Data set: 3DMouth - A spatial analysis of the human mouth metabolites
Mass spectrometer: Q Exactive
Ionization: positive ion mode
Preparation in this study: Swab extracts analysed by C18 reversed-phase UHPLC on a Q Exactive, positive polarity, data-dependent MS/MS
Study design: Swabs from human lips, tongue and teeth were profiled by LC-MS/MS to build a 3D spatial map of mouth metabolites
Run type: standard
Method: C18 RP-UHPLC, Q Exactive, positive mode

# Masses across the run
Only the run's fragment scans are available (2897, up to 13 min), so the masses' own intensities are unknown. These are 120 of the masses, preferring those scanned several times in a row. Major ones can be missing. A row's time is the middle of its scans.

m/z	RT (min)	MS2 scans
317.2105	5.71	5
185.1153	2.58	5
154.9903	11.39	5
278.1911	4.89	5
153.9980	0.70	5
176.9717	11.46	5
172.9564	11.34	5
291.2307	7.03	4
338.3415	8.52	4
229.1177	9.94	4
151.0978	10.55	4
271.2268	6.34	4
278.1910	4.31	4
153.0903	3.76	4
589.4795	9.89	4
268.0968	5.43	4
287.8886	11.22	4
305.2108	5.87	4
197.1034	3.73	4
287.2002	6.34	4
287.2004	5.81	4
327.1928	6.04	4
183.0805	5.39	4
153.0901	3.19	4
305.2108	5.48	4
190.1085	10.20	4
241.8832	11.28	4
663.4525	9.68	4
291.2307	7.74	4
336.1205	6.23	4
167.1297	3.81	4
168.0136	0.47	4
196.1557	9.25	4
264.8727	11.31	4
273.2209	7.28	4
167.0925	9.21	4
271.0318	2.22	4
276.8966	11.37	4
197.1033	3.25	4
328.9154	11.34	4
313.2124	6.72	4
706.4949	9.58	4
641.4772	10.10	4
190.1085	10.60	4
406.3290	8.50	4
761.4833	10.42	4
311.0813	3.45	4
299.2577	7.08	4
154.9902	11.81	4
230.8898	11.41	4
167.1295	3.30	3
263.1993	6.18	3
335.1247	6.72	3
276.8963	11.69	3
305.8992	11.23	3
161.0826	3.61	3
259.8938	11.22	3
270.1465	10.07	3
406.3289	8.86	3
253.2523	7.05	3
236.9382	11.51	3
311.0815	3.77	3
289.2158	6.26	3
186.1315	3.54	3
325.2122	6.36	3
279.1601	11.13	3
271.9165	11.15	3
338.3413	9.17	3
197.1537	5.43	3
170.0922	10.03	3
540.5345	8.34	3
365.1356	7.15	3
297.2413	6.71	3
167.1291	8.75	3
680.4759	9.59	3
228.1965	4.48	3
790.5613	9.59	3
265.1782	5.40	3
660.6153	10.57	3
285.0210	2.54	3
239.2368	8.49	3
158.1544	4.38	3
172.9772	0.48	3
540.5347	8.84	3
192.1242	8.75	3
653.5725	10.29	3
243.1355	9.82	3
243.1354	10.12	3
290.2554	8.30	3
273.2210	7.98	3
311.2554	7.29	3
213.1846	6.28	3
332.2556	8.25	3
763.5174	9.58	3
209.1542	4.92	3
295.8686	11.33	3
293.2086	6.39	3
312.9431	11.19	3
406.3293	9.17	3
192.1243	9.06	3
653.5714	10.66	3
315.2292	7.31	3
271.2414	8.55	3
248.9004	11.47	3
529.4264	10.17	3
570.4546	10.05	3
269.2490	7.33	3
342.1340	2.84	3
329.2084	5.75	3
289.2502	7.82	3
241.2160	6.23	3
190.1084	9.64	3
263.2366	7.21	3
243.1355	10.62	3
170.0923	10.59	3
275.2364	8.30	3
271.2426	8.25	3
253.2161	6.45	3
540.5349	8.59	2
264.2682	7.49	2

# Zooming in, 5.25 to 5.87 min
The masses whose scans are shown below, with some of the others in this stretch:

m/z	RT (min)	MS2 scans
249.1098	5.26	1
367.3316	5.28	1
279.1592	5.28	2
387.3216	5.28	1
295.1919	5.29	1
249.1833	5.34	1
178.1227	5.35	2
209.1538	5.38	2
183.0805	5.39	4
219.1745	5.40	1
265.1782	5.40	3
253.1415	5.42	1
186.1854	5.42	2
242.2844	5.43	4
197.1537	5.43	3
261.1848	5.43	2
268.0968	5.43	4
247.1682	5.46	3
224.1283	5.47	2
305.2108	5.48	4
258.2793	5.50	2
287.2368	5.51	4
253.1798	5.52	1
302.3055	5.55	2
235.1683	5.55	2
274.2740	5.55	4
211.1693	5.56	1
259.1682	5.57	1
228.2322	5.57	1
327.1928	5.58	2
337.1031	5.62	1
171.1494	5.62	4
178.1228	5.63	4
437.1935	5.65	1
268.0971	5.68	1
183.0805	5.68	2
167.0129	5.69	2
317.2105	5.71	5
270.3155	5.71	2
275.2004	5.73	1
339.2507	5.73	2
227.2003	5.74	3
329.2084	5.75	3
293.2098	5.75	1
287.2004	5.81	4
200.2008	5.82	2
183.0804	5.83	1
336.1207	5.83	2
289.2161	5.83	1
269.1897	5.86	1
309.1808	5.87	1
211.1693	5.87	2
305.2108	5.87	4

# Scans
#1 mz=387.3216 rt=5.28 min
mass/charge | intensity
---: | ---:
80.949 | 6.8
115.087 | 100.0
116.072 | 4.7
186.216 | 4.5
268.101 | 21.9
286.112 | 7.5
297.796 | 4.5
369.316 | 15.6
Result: Low-mass fragments fit 115.087 C5H11N2O+. Ranked ion formulas (unconfirmed): C21H43N2O4+ 0.16.

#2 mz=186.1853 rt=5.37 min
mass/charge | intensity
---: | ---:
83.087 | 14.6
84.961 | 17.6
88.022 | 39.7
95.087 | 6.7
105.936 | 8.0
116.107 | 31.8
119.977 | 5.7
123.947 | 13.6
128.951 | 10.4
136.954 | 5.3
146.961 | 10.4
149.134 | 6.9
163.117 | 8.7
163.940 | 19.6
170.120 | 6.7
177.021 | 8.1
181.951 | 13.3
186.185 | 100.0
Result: Ion formula probably C11H24NO+.

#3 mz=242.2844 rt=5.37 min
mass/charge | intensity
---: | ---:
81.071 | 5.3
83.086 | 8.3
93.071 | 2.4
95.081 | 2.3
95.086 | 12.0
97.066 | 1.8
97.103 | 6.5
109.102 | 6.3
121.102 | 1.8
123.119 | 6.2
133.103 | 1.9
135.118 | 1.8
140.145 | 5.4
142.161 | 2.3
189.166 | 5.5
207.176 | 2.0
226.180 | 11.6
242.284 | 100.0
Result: Ion formula probably C16H36N+.

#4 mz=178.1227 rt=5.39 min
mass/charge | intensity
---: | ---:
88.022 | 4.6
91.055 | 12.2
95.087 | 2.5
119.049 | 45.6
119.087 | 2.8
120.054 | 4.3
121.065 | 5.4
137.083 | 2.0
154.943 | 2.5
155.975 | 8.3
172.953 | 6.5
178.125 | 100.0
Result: Precursor loses C3H9N to 119.049. Low-mass fragments fit 91.055 C7H7+. Often a marker: 91.055 (benzyl or tropylium); isomers are possible. Ranked ion formulas (unconfirmed): C11H16NO+ 0.48.

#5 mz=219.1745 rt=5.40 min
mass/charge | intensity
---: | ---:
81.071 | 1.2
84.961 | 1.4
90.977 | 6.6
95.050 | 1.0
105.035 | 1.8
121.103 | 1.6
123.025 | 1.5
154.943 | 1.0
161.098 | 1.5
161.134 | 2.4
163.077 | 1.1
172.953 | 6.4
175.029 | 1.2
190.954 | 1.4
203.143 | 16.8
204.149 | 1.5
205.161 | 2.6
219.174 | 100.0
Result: Ion formula probably C15H23O+. This spectrum alone may not be enough to confirm it. (p = 0.81).
Peaks:
  219.174: C15H23O+ precursor
  203.143: C14H19O+
  161.134: C12H17+
  121.103: C9H13+
  105.035: C7H5O+
  95.050: C6H7O+
  81.071: C6H9+
Candidates for C15H22O [M+H]+, with the chance of each:
  3,5-Di-tert-butylbenzaldehyde, CC(C)(C)c1cc(C=O)cc(C(C)(C)C)c1 0.14
  something else 0.86

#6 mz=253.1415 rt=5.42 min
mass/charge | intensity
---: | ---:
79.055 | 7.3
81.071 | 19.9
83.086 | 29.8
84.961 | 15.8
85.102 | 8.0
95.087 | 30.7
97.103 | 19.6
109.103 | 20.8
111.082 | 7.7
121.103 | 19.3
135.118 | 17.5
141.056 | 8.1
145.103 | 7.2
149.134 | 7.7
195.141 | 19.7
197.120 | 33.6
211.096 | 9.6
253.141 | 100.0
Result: Precursor loses C3H6 to 211.096. Low-mass fragments fit 83.086 C6H11+.

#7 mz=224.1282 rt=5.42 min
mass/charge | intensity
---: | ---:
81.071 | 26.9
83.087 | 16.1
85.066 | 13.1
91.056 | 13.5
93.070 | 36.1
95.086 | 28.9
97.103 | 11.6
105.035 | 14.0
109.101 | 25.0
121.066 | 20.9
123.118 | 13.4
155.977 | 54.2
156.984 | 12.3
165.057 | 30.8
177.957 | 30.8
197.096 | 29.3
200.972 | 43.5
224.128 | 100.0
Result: Ion formula probably C12H18NO3+. Some main peaks are unassigned, so the spectrum may be mixed.

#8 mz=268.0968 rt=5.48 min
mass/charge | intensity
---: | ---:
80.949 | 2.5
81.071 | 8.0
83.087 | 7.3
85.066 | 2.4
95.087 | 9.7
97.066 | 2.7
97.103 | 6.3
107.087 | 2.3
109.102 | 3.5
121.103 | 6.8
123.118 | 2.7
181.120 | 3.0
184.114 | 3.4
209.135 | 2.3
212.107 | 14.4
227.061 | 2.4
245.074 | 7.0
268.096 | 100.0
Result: Ion formula probably C16H14NO3+.

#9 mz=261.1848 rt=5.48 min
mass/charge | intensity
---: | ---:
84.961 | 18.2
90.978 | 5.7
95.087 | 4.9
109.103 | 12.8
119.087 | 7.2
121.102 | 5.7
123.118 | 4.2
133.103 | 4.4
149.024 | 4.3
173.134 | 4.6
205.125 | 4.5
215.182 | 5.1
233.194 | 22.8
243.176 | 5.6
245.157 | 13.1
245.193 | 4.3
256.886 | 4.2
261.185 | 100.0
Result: Ion formula probably C17H25O2+.

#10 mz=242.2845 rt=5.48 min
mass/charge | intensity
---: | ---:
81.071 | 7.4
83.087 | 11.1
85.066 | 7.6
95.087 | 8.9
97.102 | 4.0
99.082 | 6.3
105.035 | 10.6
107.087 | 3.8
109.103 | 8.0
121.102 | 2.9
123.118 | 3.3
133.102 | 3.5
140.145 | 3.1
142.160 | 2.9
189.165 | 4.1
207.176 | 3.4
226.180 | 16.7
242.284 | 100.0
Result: Ion formula probably C16H36N+.

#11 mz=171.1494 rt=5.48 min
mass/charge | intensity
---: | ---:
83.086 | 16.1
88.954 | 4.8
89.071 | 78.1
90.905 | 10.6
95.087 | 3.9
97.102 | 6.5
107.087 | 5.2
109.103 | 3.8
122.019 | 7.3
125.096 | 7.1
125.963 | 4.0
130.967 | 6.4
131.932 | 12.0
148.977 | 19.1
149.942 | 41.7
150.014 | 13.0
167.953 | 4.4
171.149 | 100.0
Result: Likely formula C9H18N2O ([M+H]+, ion C9H19N2O+).

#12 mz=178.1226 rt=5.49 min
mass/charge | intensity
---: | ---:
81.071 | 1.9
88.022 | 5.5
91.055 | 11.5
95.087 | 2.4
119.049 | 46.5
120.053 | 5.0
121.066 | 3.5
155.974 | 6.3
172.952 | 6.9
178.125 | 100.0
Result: Precursor loses C3H9N to 119.049. Low-mass fragments fit 91.055 C7H7+. Often a marker: 91.055 (benzyl or tropylium); isomers are possible. Ranked ion formulas (unconfirmed): C11H16NO+ 0.49.

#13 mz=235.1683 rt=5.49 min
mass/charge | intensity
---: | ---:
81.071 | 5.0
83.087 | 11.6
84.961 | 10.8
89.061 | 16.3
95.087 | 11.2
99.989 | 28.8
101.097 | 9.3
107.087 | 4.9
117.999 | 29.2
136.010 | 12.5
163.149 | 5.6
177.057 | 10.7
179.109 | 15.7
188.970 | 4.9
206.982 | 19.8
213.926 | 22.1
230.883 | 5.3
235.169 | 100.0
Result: Low-mass fragments fit 101.097 C6H13O+.

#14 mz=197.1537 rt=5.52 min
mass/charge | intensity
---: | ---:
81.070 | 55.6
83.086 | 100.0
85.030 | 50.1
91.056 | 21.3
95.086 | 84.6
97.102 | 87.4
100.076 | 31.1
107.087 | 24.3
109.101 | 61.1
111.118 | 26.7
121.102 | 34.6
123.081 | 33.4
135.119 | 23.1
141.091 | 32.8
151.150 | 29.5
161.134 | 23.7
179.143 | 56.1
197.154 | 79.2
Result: Composition C12H21O2+; not identified further. (p = 0.98).
Peaks:
  197.154: C12H21O2+ precursor
  179.143: C12H19O+
  141.091: C8H13O2+
  123.081: C8H11O+
  121.102: C9H13+
  109.101: C8H13+
  97.102: C7H13+
  95.086: C7H11+
  83.086: C6H11+
  81.070: C6H9+

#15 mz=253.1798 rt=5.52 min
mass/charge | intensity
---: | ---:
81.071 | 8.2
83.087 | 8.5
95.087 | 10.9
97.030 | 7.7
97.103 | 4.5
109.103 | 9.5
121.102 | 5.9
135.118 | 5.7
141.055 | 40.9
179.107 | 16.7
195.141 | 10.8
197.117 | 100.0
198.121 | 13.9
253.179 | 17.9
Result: Likely formula C15H24O3 ([M+H]+, ion C15H25O3+). (p = 0.91).
Peaks:
  253.179: C15H25O3+ precursor
  197.117: C11H17O3+
  179.107: C11H15O2+
  141.055: C7H9O3+
  135.118: C10H15+
  121.102: C9H13+
  97.103: C7H13+
  97.030: C5H5O2+
  81.071: C6H9+

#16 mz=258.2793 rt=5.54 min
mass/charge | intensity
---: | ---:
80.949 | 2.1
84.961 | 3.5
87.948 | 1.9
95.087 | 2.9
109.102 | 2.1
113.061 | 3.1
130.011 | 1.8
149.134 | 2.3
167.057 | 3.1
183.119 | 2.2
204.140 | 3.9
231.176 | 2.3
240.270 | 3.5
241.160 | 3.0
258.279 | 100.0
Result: Ion formula probably C16H36NO+.

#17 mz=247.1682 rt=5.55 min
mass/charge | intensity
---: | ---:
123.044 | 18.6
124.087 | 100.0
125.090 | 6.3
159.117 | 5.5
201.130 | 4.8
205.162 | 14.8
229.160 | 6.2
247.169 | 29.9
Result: Possibly a dimer of the ion at 124.087. Low-mass fragments fit 159.117 C12H15+, 124.087 C6H10N3+.

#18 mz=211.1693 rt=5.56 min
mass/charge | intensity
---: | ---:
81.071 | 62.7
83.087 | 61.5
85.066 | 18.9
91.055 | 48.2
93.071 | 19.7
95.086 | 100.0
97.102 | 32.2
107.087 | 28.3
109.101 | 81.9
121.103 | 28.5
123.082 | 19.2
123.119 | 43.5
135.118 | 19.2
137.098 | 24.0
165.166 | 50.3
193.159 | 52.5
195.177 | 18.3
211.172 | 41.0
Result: Composition C13H23O2+; not identified further. A better scan would help confirm this. (p = 0.97).
Peaks:
  211.172: C13H23O2+ precursor
  193.159: C13H21O+
  135.118: C10H15+
  121.103: C9H13+
  109.101: C8H13+
  97.102: C7H13+
  95.086: C7H11+
  93.071: C7H9+
  91.055: C7H7+
  85.066: C5H9O+

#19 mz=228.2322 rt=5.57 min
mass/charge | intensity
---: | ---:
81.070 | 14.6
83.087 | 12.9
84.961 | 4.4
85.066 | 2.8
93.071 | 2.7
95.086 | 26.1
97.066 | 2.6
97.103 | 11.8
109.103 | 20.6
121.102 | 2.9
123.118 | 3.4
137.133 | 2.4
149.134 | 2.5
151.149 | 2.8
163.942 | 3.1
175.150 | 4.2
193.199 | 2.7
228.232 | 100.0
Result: Composition C14H30NO+; not identified further. A better scan would help confirm this.

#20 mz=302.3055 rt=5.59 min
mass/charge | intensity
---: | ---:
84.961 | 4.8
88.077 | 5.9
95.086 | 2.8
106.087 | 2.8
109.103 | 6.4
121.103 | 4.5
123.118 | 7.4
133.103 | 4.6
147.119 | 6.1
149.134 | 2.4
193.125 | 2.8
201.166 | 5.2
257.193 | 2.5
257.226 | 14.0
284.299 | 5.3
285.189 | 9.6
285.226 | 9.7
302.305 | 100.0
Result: Ion formula probably C18H40NO2+.

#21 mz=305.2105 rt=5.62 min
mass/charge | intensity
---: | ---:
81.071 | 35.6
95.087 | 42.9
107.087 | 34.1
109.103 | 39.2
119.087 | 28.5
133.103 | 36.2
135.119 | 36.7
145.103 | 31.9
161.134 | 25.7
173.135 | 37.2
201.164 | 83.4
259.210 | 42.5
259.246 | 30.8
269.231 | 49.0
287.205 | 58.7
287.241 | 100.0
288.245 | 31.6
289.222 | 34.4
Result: Not annotated.

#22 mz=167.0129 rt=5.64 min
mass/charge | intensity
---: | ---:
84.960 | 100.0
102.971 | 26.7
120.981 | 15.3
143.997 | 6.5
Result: Reads as inorganic or metal-containing ion. (p = 0.80)

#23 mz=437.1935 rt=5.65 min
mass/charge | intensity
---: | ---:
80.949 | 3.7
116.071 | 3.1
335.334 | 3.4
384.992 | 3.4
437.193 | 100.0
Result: Ion formula probably C24H30NaO6+. A better scan would help confirm this.

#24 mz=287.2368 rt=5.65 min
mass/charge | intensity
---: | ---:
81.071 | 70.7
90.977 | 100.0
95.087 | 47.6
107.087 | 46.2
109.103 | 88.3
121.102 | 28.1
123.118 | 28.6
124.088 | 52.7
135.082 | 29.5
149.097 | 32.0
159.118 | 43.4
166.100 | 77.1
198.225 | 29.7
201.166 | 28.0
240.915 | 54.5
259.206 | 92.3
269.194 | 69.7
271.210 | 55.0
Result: Precursor loses C2H4 to 259.206. Low-mass fragments fit 159.118 C12H15+, 149.097 C10H13O+.

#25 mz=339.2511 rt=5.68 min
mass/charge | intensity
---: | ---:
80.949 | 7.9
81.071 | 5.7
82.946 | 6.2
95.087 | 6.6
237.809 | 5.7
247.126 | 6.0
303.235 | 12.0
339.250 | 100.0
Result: Ion formula probably C18H36NaO4+.

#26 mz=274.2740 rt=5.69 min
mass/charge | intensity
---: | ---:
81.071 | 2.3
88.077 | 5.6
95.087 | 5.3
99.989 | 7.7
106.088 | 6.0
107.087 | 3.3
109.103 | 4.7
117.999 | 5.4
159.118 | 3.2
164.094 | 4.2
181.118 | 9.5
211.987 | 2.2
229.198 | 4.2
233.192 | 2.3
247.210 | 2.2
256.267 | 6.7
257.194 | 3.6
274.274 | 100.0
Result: Ion formula probably C16H36NO2+.

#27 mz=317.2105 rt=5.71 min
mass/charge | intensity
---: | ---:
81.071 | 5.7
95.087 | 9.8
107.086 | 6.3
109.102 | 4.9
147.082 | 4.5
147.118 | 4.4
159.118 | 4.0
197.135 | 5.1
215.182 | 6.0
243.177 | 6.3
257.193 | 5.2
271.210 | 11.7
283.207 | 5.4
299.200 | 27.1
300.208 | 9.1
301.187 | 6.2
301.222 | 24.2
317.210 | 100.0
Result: Low-mass fragments fit 147.118 C11H15+, 109.102 C8H13+, 107.086 C8H11+.

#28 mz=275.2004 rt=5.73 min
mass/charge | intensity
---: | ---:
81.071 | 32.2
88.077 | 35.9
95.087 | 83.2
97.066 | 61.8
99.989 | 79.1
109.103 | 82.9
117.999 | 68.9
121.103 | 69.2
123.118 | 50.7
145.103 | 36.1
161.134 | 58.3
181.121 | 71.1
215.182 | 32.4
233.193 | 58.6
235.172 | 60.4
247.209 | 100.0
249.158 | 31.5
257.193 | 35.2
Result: Low-mass fragments fit 161.134 C12H17+.

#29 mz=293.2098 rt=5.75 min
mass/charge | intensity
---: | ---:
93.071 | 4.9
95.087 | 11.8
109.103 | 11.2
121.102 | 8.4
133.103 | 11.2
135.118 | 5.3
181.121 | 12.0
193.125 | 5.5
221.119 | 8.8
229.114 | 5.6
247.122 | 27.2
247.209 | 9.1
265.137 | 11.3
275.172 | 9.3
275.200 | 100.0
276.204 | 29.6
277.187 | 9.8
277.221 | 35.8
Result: Ion formula probably C18H29O3+. A better scan would help confirm this.

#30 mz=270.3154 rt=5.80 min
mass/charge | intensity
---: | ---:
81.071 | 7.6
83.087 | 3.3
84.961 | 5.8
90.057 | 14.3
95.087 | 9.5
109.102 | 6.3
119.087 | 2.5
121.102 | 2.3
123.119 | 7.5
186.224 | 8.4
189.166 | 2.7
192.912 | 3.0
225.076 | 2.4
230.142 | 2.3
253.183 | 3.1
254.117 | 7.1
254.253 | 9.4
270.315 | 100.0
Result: Ion formula probably C18H40N+.

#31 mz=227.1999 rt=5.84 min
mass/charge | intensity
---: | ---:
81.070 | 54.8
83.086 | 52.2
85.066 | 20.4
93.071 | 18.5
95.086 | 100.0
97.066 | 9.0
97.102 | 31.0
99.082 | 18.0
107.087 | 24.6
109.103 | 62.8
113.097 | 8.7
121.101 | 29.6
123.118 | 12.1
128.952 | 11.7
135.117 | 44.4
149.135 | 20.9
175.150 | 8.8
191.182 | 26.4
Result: Low-mass fragments fit 97.102 C7H13+, 97.066 C6H9O+, 95.086 C7H11+, 83.086 C6H11+, 81.070 C6H9+.

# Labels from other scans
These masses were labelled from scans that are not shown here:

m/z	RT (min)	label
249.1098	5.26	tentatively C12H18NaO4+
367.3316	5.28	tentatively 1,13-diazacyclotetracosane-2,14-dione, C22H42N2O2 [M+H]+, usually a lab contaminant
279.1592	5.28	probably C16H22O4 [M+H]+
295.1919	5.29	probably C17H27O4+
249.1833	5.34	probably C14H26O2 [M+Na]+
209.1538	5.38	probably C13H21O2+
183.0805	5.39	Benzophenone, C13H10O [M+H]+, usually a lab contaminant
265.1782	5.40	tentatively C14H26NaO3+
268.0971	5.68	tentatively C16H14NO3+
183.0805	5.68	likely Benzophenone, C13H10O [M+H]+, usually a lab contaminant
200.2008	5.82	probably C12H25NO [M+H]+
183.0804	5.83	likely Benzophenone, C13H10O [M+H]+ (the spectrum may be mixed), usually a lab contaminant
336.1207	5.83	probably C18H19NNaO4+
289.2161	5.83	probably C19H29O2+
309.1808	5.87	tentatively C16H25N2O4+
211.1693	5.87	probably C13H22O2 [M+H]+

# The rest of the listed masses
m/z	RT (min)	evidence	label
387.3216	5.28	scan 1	not assigned
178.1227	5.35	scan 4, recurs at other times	not assigned (perhaps background, or a peak's tail)
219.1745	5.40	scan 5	tentatively C15H23O+
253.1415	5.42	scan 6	not assigned
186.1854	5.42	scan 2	tentatively C11H24NO+
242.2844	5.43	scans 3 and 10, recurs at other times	tentatively C16H36N+ (perhaps background, or a peak's tail)
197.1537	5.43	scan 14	C12H21O2+
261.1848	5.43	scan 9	tentatively C17H25O2+
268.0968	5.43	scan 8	tentatively C16H14NO3+
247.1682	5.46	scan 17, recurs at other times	not assigned (perhaps background, or a peak's tail)
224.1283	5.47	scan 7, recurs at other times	tentatively C12H18NO3+ (the spectrum may be mixed) (perhaps background, or a peak's tail)
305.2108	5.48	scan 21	not assigned
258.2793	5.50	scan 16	tentatively C16H36NO+
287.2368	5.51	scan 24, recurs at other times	not assigned (perhaps background, or a peak's tail)
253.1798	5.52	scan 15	probably C15H24O3 [M+H]+
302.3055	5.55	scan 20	tentatively C18H40NO2+
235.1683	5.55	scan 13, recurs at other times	not assigned (perhaps background, or a peak's tail)
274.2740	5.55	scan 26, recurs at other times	tentatively C16H36NO2+ (perhaps background, or a peak's tail)
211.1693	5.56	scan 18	probably C13H23O2+
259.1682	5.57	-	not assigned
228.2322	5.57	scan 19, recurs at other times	probably C14H30NO+ (perhaps background, or a peak's tail)
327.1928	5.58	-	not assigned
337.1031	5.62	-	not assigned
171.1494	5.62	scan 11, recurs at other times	probably C9H18N2O [M+H]+ (perhaps background, or a peak's tail)
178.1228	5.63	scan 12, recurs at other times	not assigned (perhaps background, or a peak's tail)
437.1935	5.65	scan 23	tentatively C24H30NaO6+
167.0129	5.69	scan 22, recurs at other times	probably an inorganic or metal-containing ion (perhaps background, or a peak's tail)
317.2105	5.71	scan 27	not assigned
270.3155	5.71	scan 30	tentatively C18H40N+
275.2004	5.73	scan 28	not assigned
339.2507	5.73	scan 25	tentatively C18H36NaO4+
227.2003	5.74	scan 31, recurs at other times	not assigned (perhaps background, or a peak's tail)
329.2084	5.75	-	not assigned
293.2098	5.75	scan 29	tentatively C18H29O3+
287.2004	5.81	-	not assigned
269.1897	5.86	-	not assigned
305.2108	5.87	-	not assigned